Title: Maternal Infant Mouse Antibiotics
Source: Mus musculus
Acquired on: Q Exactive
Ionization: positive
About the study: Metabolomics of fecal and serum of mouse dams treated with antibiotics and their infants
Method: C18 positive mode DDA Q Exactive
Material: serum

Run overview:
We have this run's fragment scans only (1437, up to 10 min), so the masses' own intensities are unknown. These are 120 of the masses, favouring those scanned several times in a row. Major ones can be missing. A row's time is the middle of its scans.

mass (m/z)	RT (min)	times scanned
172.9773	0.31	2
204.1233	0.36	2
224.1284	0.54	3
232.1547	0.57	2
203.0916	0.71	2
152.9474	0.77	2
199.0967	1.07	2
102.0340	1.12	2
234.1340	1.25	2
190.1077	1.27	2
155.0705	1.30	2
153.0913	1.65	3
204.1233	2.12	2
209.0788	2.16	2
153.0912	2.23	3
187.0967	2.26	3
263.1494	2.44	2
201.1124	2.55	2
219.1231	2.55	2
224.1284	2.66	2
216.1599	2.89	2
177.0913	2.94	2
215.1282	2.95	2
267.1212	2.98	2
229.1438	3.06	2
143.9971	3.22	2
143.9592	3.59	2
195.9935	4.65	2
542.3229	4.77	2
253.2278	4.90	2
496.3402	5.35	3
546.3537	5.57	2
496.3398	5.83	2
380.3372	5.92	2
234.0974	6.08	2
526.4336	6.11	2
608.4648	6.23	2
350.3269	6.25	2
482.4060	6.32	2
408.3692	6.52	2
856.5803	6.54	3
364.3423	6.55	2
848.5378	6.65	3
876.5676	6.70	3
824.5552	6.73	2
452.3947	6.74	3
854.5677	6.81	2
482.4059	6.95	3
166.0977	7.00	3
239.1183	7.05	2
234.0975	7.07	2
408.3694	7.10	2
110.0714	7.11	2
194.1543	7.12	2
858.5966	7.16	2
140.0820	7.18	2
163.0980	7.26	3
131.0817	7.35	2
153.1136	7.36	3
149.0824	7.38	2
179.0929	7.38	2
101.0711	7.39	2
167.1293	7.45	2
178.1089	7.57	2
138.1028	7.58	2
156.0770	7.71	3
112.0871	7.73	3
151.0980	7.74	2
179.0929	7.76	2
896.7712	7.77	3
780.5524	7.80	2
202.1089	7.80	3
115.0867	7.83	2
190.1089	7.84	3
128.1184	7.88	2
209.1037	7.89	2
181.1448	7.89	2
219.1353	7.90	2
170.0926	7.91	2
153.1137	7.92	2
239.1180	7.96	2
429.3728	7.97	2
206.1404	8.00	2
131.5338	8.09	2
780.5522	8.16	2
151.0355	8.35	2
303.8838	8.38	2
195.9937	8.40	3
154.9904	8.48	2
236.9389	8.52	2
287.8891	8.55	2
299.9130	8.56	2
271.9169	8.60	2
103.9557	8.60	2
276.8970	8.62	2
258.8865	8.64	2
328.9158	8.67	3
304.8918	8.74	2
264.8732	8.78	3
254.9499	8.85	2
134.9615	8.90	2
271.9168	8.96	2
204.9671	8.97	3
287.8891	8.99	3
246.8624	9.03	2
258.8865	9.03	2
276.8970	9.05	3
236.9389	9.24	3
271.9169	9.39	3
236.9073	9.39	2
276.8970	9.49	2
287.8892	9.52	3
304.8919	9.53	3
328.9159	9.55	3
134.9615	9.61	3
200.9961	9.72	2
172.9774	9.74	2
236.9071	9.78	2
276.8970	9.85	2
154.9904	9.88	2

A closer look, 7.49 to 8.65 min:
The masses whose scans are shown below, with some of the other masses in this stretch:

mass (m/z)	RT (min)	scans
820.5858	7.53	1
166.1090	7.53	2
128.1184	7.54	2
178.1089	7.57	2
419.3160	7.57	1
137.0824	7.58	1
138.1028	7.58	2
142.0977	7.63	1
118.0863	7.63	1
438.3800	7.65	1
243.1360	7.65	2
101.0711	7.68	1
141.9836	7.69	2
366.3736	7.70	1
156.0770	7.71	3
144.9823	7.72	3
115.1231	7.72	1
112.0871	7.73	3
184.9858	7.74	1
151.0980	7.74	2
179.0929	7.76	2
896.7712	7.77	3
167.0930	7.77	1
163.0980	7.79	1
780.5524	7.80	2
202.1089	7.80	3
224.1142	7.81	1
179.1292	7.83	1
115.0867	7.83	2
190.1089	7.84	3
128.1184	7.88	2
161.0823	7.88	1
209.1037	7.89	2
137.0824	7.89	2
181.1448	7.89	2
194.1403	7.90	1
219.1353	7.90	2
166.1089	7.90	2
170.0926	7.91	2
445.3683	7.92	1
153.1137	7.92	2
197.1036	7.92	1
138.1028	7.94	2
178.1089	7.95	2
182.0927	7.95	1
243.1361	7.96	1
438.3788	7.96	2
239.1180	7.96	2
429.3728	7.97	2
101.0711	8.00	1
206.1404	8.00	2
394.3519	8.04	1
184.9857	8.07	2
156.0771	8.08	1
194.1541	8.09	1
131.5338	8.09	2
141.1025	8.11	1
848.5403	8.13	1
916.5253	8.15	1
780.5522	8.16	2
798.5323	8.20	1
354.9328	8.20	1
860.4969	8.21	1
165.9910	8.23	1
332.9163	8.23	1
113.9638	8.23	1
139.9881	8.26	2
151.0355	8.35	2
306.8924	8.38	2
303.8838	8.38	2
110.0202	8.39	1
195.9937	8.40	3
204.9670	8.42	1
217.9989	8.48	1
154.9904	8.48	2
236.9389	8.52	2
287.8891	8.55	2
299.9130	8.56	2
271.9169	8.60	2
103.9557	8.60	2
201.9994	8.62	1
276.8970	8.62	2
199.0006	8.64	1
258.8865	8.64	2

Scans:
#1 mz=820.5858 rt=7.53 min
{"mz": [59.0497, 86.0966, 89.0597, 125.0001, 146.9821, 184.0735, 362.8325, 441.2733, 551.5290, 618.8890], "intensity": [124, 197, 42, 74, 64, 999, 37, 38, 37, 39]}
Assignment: Tentative composition C47H83NO8P+.
Peak formulas, by exact mass:
184.0735 C5H15NO4P+
125.0001 C2H6O4P+
86.0966 C5H12N+
59.0497 C3H7O+

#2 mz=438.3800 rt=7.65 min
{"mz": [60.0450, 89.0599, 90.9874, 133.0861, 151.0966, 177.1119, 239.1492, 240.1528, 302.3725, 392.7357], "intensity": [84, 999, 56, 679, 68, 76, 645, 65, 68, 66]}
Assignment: C23H52NO6+; most likely C23H48O6 as [M+NH4]+. No structure assigned. (p = 0.89).
Peak formulas, by exact mass:
239.1492 C10H23O6+
151.0966 C6H15O4+
Chance of each structure for C23H48O6 [M+NH4]+:
2-[2-[2-[2-(2-tridecoxyethoxy)ethoxy]ethoxy]ethoxy]ethanol, CCCCCCCCCCCCCOCCOCCOCCOCCOCCO 13%
CCCCCCCCCCCC(C)OCCOCCOCCOCCOCCO (in silico) 8%
CCCCCCCC(CCCCC)OCCOCCOCCOCCOCCO 3%
not listed 76%

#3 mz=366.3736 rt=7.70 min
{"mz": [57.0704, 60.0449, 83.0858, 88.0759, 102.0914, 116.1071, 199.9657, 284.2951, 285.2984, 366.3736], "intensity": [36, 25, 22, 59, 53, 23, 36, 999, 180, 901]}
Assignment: [M+H]+ of C24H47NO; probably N-cyclohexyloctadecanamide, CCCCCCCCCCCCCCCCCC(=O)NC1CCCCC1 or a near isomer. (p = 0.77).
Peak formulas, by exact mass:
366.3736 precursor
284.2951 C18H38NO+
102.0914 C5H12NO+
88.0759 C4H10NO+

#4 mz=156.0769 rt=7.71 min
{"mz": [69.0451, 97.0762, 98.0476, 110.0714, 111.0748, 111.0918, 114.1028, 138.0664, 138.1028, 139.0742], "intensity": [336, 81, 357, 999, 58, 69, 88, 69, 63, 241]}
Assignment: [M+H]+ of C6H9N3O2, probably histidine, NC(Cc1c[nH]cn1)C(=O)O. (p = 0.78).
Peak formulas, by exact mass:
139.0742 C6H9N3O+•
138.0664 C6H8N3O+
110.0714 C5H8N3+ histidine immonium
97.0762 C5H9N2+
69.0451 C3H5N2+
Chance of each structure for C6H9N3O2 [M+H]+:
histidine, NC(Cc1c[nH]cn1)C(=O)O 78%
not listed 22%

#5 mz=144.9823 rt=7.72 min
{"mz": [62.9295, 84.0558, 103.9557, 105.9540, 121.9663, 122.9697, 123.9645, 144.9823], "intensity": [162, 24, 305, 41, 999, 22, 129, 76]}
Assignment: Likely inorganic or metal-containing ion. (p = 0.80)

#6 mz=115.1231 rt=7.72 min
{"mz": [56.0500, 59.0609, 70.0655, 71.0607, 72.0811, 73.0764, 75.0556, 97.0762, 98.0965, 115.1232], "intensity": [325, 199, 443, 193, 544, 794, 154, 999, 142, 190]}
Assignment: C6H15N2+; most likely C6H14N2 as [M+H]+. No structure assigned. (p = 0.95).
Peak formulas, by exact mass:
115.1232 precursor
98.0965 C6H12N+
73.0764 C3H9N2+
72.0811 C4H10N+
71.0607 C3H7N2+
70.0655 C4H8N+
59.0609 C2H7N2+
56.0500 C3H6N+

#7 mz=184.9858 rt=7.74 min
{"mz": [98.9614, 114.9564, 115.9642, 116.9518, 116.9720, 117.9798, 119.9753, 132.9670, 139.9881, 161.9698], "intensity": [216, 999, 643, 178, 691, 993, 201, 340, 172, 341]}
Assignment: Likely inorganic or metal-containing ion. A better scan would help confirm this. (p = 0.78)

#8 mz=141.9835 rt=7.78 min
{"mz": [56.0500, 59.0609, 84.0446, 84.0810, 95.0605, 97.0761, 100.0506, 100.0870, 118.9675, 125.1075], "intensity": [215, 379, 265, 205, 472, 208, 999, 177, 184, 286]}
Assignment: Formula: undetermined. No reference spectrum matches.

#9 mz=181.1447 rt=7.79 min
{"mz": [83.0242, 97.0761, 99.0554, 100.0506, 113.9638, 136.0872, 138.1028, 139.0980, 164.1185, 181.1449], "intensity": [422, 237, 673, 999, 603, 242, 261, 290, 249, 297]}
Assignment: Tentative composition C9H17N4+. The call may need more than this one scan.

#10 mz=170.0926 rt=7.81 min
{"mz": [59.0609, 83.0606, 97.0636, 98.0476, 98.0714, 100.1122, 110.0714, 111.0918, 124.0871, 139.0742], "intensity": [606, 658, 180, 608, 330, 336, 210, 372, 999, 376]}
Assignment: C7H12N3O2+; most likely C7H11N3O2 as [M+H]+. No structure assigned. (p = 0.76).
Peak formulas, by exact mass:
139.0742 C6H9N3O+•
124.0871 C6H10N3+
111.0918 C6H11N2+
110.0714 C5H8N3+
98.0714 C4H8N3+
83.0606 C4H7N2+
59.0609 C2H7N2+

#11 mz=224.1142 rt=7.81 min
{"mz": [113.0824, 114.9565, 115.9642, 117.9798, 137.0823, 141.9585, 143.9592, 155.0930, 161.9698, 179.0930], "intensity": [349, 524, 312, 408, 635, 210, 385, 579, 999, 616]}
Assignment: Neutral losses: CH3NO to 179.0930. Low-mass fragments fit 155.0930 C6H11N4O+, 137.0823 C6H9N4+, 113.0824 C4H9N4+. Formula: undetermined. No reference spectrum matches.

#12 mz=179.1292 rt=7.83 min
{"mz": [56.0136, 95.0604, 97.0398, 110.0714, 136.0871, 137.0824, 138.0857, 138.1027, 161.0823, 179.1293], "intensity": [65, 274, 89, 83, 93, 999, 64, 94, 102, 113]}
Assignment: C9H15N4+; most likely C9H14N4 as [M+H]+. No structure assigned. (p = 0.71).
Peak formulas, by exact mass:
179.1293 precursor
138.1027 C7H12N3+
137.0824 C6H9N4+
136.0871 C7H10N3+
110.0714 C5H8N3+
95.0604 C5H7N2+

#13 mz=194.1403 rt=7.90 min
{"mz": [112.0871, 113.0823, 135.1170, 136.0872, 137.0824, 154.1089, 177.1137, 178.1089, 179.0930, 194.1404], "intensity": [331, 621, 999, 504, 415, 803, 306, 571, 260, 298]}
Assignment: Tentative composition C9H16N5+. (p = 0.57).
Peak formulas, by exact mass:
194.1404 precursor
178.1089 C8H12N5+
154.1089 C6H12N5+
137.0824 C6H9N4+
136.0872 C7H10N3+
113.0823 C4H9N4+
112.0871 C5H10N3+

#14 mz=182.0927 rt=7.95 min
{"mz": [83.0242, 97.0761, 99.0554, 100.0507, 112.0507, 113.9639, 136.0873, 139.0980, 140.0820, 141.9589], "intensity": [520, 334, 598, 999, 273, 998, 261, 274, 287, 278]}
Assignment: Tentative composition C8H12N3O2+. (p = 0.56).
Peak formulas, by exact mass:
140.0820 C6H10N3O+
136.0873 C7H10N3+
112.0507 C4H6N3O+
100.0507 C3H6N3O+
99.0554 C4H7N2O+
97.0761 C5H9N2+
83.0242 C3H3N2O+

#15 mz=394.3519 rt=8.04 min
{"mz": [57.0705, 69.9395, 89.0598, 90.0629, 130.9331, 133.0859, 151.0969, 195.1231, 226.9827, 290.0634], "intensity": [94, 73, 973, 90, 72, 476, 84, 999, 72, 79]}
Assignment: C21H48NO5+; most likely C21H44O5 as [M+NH4]+. No structure assigned. A better scan would help confirm this. (p = 0.88).
Peak formulas, by exact mass:
195.1231 C8H19O5+
151.0969 C6H15O4+
57.0705 C4H9+
Chance of each structure for C21H44O5 [M+NH4]+:
2-[2-[2-(2-tridecoxyethoxy)ethoxy]ethoxy]ethanol, CCCCCCCCCCCCCOCCOCCOCCOCCO 10%
2-[2-[2-(2-tridecan-7-yloxyethoxy)ethoxy]ethoxy]ethanol, CCCCCCC(CCCCCC)OCCOCCOCCOCCO 5%
CCCCCCCCCCCC(C)OCCOCCOCCOCCO (in silico) 4%
not listed 81%

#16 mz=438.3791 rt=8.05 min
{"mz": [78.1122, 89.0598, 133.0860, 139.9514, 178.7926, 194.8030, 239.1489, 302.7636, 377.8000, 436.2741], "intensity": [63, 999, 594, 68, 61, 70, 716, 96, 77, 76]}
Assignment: C23H52NO6+; most likely C23H48O6 as [M+NH4]+. No structure assigned. (p = 0.87).
Peak formulas, by exact mass:
239.1489 C10H23O6+
Chance of each structure for C23H48O6 [M+NH4]+:
2-[2-[2-[2-(2-tridecoxyethoxy)ethoxy]ethoxy]ethoxy]ethanol, CCCCCCCCCCCCCOCCOCCOCCOCCOCCO 13%
CCCCCCCCCCCC(C)OCCOCCOCCOCCOCCO (in silico) 8%
CCCCCCCC(CCCCC)OCCOCCOCCOCCOCCO 3%
not listed 76%

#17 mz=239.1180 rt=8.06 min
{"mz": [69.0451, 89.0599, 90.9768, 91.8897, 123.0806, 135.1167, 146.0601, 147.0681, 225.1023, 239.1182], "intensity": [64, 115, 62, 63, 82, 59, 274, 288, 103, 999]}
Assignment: C15H15N2O+; most likely C15H14N2O as [M+H]+. No structure assigned. (p = 0.78).
Peak formulas, by exact mass:
239.1182 precursor
225.1023 C14H13N2O+
147.0681 C9H9NO+•
146.0601 C9H8NO+
123.0806 C8H11O+
69.0451 C3H5N2+

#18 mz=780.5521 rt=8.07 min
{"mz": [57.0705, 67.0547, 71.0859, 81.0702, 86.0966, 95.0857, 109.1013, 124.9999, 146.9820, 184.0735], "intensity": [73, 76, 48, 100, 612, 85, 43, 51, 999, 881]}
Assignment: Tentative composition C44H79NO8P+. (p = 0.69).
Peak formulas, by exact mass:
184.0735 C5H15NO4P+
124.9999 C2H6O4P+
109.1013 C8H13+
95.0857 C7H11+
86.0966 C5H12N+
81.0702 C6H9+
71.0859 C5H11+
67.0547 C5H7+
57.0705 C4H9+

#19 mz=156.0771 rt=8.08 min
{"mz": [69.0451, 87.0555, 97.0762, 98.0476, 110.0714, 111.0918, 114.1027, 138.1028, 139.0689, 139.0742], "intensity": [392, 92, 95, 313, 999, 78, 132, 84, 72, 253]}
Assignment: [M+H]+ of C6H9N3O2, probably histidine, NC(Cc1c[nH]cn1)C(=O)O. (p = 0.77).
Peak formulas, by exact mass:
139.0742 C6H9N3O+•
110.0714 C5H8N3+ histidine immonium
97.0762 C5H9N2+
87.0555 C3H7N2O+
69.0451 C3H5N2+
Chance of each structure for C6H9N3O2 [M+H]+:
histidine, NC(Cc1c[nH]cn1)C(=O)O 77%
not listed 23%

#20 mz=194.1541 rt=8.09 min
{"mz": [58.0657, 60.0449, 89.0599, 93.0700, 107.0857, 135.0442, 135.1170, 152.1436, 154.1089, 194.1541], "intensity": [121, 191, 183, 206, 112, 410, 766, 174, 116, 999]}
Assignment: C12H20NO+; most likely C12H19NO as [M+H]+. No structure assigned. A better scan would help confirm this. (p = 0.83).
Peak formulas, by exact mass:
194.1541 precursor
152.1436 C10H18N+
135.1170 C10H15+
107.0857 C8H11+
93.0700 C7H9+
60.0449 C2H6NO+
58.0657 C3H8N+

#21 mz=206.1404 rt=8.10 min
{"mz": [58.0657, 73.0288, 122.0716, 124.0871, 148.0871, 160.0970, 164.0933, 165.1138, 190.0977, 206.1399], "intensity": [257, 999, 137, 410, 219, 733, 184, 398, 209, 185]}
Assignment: The ion is C10H16N5+. A better scan would help confirm this.

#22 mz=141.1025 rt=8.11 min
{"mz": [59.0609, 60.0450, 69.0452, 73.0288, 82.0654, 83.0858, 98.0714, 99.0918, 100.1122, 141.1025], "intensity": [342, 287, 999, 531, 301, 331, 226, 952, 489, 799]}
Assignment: C7H13N2O+; most likely C7H12N2O as [M+H]+. No structure assigned. (p = 0.83).
Peak formulas, by exact mass:
141.1025 precursor
99.0918 C5H11N2+
83.0858 C6H11+
82.0654 C5H8N+
69.0452 C3H5N2+
60.0450 C2H6NO+
59.0609 C2H7N2+

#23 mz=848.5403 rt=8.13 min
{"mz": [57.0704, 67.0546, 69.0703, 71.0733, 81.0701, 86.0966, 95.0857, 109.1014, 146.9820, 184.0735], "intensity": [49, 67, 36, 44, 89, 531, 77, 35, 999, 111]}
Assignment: Tentative composition C45H80NNaO10P+. Another ion of the same compound would help confirm this. (p = 0.55).
Peak formulas, by exact mass:
146.9820 C2H5NaO4P+
95.0857 C7H11+
86.0966 C5H12N+
81.0701 C6H9+
67.0546 C5H7+
57.0704 C4H9+

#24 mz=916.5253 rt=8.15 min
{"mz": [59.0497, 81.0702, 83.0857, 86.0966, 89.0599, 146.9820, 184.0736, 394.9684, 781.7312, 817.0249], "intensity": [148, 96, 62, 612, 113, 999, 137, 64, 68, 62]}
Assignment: Low-mass fragments fit 89.0599 C4H9O2+, 86.0966 C5H12N+, 83.0857 C6H11+, 81.0702 C6H9+, 59.0497 C3H7O+. Formula: undetermined. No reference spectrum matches.

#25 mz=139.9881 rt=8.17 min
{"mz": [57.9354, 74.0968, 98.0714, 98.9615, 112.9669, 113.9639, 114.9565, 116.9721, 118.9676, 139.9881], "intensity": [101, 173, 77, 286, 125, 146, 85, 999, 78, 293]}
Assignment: Likely inorganic or metal-containing ion. (p = 0.80)

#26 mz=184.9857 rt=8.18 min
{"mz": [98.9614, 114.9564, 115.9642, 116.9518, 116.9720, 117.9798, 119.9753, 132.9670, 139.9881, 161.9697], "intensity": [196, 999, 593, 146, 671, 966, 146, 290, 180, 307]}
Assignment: Likely inorganic or metal-containing ion. (p = 0.80)

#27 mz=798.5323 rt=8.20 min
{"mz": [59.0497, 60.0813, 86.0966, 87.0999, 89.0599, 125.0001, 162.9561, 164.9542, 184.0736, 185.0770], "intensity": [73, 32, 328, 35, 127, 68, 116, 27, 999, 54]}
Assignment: Low-mass fragments fit 89.0599 C4H9O2+, 86.0966 C5H12N+, 59.0497 C3H7O+. Formula: undetermined. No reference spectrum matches.

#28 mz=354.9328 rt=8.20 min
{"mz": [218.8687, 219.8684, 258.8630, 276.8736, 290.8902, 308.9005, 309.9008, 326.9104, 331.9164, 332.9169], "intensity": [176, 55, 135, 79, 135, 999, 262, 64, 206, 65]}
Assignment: Likely inorganic or metal-containing ion. (p = 0.80)

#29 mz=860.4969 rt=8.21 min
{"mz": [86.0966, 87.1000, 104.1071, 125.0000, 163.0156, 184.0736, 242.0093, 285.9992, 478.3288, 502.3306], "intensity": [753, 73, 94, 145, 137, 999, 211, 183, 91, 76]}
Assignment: Low-mass fragments fit 104.1071 C5H14NO+, 86.0966 C5H12N+. Formula: undetermined. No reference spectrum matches.

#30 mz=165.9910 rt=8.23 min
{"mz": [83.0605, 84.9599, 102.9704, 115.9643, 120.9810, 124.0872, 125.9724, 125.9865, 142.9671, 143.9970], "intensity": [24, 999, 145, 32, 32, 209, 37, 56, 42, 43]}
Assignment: Likely inorganic or metal-containing ion. A better scan would help confirm this. (p = 0.77)

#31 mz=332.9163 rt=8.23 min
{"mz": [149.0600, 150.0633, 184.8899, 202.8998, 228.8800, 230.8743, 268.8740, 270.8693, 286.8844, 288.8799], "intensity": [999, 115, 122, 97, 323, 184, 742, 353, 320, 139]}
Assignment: Likely inorganic or metal-containing ion. (p = 0.80)

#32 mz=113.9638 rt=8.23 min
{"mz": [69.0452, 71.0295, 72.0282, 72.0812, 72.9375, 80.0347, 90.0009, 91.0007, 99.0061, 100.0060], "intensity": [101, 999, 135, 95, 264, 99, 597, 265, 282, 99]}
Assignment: Formula: undetermined. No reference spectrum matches.

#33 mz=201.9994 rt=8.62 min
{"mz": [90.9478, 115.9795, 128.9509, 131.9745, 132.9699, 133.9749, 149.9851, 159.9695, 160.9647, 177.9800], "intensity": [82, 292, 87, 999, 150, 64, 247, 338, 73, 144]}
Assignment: Likely inorganic or metal-containing ion. (p = 0.80)

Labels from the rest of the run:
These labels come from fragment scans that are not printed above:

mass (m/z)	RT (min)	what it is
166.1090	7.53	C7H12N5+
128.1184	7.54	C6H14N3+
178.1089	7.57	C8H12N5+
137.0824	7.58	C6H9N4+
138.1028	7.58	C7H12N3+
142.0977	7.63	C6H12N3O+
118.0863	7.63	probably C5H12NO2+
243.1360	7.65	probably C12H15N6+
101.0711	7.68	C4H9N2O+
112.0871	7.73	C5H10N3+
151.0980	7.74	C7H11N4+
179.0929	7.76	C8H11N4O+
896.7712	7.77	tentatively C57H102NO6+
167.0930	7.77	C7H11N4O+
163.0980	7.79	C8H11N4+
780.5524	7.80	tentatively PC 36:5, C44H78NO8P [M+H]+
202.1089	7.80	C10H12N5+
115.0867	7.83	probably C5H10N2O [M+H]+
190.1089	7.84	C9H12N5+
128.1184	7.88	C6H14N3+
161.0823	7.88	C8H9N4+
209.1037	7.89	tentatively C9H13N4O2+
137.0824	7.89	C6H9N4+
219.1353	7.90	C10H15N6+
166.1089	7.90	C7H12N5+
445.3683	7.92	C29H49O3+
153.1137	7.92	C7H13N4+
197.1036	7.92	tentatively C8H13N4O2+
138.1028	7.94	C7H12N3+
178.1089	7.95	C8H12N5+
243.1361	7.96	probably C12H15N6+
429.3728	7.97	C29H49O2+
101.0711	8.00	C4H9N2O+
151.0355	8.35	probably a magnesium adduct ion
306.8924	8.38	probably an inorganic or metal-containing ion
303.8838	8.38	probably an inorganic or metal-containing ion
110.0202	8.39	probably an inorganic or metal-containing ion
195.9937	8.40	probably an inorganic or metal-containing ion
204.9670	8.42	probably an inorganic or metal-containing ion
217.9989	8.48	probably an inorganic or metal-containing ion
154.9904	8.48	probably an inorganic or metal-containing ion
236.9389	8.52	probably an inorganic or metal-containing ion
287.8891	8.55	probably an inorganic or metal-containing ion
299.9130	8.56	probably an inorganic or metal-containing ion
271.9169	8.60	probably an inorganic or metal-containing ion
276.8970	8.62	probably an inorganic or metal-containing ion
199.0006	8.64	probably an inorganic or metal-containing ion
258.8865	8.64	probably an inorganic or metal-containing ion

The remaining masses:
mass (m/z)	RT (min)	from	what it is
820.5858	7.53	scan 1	tentatively C47H83NO8P+
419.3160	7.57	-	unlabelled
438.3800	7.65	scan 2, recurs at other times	probably C23H48O6 [M+NH4]+ (perhaps background, or a peak's tail)
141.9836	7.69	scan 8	unlabelled
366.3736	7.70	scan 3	likely N-cyclohexyloctadecanamide or an isomer, C24H47NO [M+H]+, usually a lab contaminant
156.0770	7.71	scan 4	likely histidine, C6H9N3O2 [M+H]+
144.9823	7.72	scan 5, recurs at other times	probably an inorganic or metal-containing ion (perhaps background, or a peak's tail)
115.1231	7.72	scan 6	probably C6H14N2 [M+H]+
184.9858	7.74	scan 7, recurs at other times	probably an inorganic or metal-containing ion (perhaps background, or a peak's tail)
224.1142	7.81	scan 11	unlabelled
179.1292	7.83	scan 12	probably C9H14N4 [M+H]+
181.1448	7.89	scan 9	tentatively C9H17N4+
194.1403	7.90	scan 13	tentatively C9H16N5+
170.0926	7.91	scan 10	probably C7H11N3O2 [M+H]+
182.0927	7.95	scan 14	tentatively C8H12N3O2+
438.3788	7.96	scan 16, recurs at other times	probably C23H48O6 [M+NH4]+ (perhaps background, or a peak's tail)
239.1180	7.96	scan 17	probably C15H14N2O [M+H]+
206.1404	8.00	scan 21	probably C10H16N5+
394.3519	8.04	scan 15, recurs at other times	probably C21H44O5 [M+NH4]+ (perhaps background, or a peak's tail)
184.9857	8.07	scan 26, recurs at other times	probably an inorganic or metal-containing ion (perhaps background, or a peak's tail)
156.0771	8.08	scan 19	likely histidine, C6H9N3O2 [M+H]+
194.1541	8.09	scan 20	probably C12H19NO [M+H]+
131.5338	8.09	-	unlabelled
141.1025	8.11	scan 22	probably C7H12N2O [M+H]+
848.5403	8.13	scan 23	tentatively C45H80NNaO10P+
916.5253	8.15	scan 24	unlabelled
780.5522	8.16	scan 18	tentatively C44H79NO8P+
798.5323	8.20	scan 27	unlabelled
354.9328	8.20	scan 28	probably an inorganic or metal-containing ion
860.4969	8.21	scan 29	unlabelled
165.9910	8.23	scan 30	probably an inorganic or metal-containing ion
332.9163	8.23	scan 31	probably an inorganic or metal-containing ion
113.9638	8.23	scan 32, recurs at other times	unlabelled (perhaps background, or a peak's tail)
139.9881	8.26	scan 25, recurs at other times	probably an inorganic or metal-containing ion (perhaps background, or a peak's tail)
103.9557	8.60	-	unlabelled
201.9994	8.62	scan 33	probably an inorganic or metal-containing ion